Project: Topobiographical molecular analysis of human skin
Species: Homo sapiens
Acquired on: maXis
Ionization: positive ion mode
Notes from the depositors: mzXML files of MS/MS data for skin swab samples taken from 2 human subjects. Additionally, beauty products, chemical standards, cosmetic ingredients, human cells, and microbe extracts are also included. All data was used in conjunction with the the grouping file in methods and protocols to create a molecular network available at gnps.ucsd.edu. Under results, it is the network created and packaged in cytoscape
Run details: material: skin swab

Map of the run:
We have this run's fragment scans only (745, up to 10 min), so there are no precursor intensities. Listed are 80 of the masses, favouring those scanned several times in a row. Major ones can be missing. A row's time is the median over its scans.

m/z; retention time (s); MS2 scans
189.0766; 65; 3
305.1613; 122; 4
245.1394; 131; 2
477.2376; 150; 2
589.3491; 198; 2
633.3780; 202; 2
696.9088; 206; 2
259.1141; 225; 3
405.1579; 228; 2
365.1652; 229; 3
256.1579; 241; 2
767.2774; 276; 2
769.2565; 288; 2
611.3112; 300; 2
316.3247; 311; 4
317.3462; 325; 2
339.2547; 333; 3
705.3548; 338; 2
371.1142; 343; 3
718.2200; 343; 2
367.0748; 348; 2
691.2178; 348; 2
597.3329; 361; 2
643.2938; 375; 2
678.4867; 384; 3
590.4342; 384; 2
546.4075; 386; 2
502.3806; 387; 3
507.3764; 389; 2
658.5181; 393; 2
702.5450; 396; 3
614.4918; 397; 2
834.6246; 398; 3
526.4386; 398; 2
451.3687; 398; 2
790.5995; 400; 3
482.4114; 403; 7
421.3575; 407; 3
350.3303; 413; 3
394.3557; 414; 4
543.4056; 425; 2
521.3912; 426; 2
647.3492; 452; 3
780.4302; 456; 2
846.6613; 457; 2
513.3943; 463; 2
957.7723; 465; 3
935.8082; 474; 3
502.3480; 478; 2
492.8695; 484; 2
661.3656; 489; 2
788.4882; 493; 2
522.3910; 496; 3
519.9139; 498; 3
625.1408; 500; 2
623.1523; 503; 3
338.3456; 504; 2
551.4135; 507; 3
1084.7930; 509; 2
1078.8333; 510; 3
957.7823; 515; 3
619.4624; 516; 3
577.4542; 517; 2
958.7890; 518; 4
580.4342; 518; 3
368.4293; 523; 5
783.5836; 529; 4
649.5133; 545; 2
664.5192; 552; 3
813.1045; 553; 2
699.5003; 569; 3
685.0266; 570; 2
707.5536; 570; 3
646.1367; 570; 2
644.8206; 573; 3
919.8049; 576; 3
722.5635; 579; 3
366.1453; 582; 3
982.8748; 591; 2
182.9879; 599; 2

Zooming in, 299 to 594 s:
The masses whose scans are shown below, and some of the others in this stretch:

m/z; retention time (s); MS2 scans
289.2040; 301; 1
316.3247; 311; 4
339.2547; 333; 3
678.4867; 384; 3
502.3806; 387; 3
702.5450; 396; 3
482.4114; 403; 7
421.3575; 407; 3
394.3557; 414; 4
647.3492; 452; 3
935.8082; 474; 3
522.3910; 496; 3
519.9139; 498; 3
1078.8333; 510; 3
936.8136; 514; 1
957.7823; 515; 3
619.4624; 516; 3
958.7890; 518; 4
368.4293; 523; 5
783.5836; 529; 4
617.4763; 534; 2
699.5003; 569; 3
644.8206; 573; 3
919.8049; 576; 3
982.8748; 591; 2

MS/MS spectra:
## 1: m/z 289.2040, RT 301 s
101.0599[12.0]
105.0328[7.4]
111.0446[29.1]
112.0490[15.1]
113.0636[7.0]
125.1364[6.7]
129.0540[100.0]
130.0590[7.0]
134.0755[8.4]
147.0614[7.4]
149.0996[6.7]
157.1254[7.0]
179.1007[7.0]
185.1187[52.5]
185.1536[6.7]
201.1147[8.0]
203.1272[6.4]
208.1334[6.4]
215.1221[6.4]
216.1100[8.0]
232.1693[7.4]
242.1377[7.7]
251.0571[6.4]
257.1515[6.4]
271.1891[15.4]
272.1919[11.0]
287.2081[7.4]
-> Best ion formula, uncertain: C15H29O5+.
Assigned peaks:
271.1891 = C15H27O4+ loss of H2O
203.1272 = C10H19O4+ loss of C5H10O
185.1536 = C11H21O2+ loss of C4H8O3
129.0540 = C6H9O3+ loss of C9H20O2
111.0446 = C6H7O2+
105.0328 = C7H5O+
101.0599 = C5H9O2+ loss of C10H20O3
Ranked candidates for C15H28O5 [M+H]+:
1-O-butyl 6-O-(3-hydroxy-2,2-dimethylpropyl) hexanedioate, CCCCOC(=O)CCCCC(=O)OCC(C)(C)CO, p=0.38
not listed, p=0.62

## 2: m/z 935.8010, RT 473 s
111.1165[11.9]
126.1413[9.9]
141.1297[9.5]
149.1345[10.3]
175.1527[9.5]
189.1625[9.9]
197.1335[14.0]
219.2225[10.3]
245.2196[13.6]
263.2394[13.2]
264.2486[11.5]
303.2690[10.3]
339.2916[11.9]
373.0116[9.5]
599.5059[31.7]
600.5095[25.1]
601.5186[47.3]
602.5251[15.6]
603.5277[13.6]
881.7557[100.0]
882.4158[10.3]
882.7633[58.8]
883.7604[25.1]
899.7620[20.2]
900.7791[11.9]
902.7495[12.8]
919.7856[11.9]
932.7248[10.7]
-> Best ion formula, uncertain: C61H107O6+.
Assigned peaks:
881.7557 = C57H101O6+ loss of C4H6
603.5277 = C39H71O4+
601.5186 = C39H69O4+
599.5059 = C39H67O4+
303.2690 = C21H35O+
197.1335 = C15H17+
189.1625 = C14H21+
111.1165 = C8H15+

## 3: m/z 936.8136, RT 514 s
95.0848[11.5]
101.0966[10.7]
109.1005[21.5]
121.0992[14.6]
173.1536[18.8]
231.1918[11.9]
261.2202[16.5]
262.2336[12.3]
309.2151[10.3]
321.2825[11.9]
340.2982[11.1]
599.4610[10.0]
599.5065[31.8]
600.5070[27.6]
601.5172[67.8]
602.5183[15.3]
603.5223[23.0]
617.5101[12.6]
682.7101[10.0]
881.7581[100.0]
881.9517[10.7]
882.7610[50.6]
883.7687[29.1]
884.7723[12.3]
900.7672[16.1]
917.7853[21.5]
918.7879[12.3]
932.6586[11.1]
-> Best ion formula, uncertain: C61H107O6+.

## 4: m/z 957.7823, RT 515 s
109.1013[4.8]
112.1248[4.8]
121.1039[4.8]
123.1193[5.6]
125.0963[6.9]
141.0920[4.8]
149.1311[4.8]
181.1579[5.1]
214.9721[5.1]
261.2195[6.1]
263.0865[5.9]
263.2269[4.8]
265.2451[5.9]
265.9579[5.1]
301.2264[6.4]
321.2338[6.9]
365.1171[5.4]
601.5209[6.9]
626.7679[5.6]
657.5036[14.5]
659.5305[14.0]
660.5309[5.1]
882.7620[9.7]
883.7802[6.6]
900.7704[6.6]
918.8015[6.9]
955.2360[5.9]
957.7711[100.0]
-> Best ion formula, uncertain: C61H106NaO6+.
Assigned peaks:
883.7802 = C59H104NaO3+ loss of C2H2O3
601.5209 = C39H69O4+
181.1579 = C12H21O+
141.0920 = C8H13O2+
125.0963 = C8H13O+
109.1013 = C8H13+

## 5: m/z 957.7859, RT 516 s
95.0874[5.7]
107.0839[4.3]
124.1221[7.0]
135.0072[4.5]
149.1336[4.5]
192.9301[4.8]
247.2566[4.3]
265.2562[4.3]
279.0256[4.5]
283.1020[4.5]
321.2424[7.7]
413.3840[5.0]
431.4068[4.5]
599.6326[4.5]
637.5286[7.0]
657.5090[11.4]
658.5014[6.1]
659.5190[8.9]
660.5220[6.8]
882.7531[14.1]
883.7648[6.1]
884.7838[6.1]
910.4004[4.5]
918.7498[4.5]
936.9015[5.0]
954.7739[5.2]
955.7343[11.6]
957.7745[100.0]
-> Best ion formula, uncertain: C61H106NaO6+. This ion alone may not settle the call.

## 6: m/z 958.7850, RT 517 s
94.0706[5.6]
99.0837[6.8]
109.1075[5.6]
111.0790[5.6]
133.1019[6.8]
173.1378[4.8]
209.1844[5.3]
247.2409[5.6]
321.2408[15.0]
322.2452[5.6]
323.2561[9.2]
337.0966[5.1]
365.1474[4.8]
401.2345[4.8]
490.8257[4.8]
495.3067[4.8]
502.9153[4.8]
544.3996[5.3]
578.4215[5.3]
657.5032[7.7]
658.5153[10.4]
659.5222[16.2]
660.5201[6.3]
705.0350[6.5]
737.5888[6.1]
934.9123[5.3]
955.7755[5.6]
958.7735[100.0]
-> Best ion formula, uncertain: C62H104NO6+.
Assigned peaks:
958.7735 = C62H104NO6+ precursor
660.5201 = C40H70NO6+
659.5222 = C41H71O6+
658.5153 = C44H68NO3+
657.5032 = C41H69O6+
578.4215 = C37H56NO4+
544.3996 = C33H54NO5+
365.1474 = C26H21O2+
323.2561 = C20H35O3+
321.2408 = C20H33O3+
247.2409 = C18H31+
133.1019 = C10H13+
111.0790 = C7H11O+

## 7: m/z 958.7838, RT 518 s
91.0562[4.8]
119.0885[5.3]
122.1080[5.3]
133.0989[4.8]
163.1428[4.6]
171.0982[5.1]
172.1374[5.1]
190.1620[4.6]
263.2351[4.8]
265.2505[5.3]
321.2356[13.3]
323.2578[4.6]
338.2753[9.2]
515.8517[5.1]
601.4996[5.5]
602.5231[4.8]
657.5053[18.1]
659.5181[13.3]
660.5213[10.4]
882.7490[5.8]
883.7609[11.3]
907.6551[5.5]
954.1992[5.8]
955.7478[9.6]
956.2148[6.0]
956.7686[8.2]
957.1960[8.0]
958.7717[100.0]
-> Best ion formula, uncertain: C62H104NO6+.

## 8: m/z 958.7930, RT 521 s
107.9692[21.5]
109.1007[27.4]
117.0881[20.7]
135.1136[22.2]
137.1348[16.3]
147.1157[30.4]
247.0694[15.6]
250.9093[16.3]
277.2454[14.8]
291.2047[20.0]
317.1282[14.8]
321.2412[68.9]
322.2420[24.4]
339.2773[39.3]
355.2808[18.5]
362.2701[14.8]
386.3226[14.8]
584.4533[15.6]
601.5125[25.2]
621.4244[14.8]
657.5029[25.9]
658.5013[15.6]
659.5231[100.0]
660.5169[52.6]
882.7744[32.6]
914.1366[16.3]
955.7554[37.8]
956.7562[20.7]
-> Best ion formula, uncertain: C62H104NO6+. A better scan would help confirm this.
Assigned peaks:
660.5169 = C40H70NO6+
659.5231 = C41H71O6+
658.5013 = C40H68NO6+
657.5029 = C41H69O6+
601.5125 = C39H69O4+
386.3226 = C22H44NO4+
362.2701 = C22H36NO3+
355.2808 = C21H39O4+
321.2412 = C20H33O3+
317.1282 = C25H17+
147.1157 = C11H15+
109.1007 = C8H13+

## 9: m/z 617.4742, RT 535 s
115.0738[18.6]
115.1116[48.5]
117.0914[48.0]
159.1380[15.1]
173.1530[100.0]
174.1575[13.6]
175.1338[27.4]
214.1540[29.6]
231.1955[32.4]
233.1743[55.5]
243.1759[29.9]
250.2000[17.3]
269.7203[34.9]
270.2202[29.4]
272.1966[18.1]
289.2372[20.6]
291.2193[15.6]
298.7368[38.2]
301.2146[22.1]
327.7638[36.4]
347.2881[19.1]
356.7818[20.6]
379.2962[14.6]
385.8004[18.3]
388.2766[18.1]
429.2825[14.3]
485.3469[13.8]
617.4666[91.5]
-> Best ion formula, uncertain: C34H66NO8+. The selected precursor is its M+1 isotope peak.

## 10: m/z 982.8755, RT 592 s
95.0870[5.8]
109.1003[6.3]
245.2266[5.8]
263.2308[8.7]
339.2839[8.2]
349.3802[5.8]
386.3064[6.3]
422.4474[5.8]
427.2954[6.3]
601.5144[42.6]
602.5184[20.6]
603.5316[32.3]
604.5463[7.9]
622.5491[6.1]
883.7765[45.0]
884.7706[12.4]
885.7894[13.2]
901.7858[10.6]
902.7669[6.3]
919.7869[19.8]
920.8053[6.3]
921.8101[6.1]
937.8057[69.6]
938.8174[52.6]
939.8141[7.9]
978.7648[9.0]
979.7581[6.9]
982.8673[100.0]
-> Best ion formula, uncertain: C63H116NO6+.
Assigned peaks:
982.8673 = C63H116NO6+ precursor
938.8174 = C60H108NO6+ loss of C3H8
920.8053 = C60H106NO5+
885.7894 = C57H105O6+ loss of C6H11N
622.5491 = C42H72NO2+
604.5463 = C35H74NO6+
603.5316 = C39H71O4+
601.5144 = C39H69O4+
427.2954 = C31H39O+
386.3064 = C25H40NO2+
349.3802 = C25H49+
339.2839 = C21H39O3+
245.2266 = C18H29+
109.1003 = C8H13+

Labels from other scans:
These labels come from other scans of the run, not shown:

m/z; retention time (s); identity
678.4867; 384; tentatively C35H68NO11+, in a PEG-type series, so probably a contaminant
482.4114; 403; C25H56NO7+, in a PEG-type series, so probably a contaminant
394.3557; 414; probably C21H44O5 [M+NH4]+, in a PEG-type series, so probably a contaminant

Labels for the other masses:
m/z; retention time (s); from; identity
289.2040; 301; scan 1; tentatively C15H29O5+
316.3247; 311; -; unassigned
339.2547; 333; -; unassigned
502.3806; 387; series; likely a PEG-type polymer or detergent, one of a series 44.026 Da apart in neutral mass
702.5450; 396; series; likely a PEG-type polymer or detergent, one of a series 44.026 Da apart in neutral mass
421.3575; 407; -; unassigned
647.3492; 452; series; likely a PEG-type polymer or detergent, one of a series 44.026 Da apart in neutral mass
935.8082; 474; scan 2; tentatively C61H107O6+
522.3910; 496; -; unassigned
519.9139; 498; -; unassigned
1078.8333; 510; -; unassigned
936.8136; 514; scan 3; perhaps an isotope peak of C61H107O6+
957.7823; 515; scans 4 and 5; tentatively C61H106NaO6+
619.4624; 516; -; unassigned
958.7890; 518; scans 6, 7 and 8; tentatively C62H104NO6+
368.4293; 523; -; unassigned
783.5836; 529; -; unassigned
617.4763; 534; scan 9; perhaps an isotope peak of C34H66NO8+
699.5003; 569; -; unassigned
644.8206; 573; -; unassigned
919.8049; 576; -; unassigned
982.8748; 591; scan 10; tentatively C63H116NO6+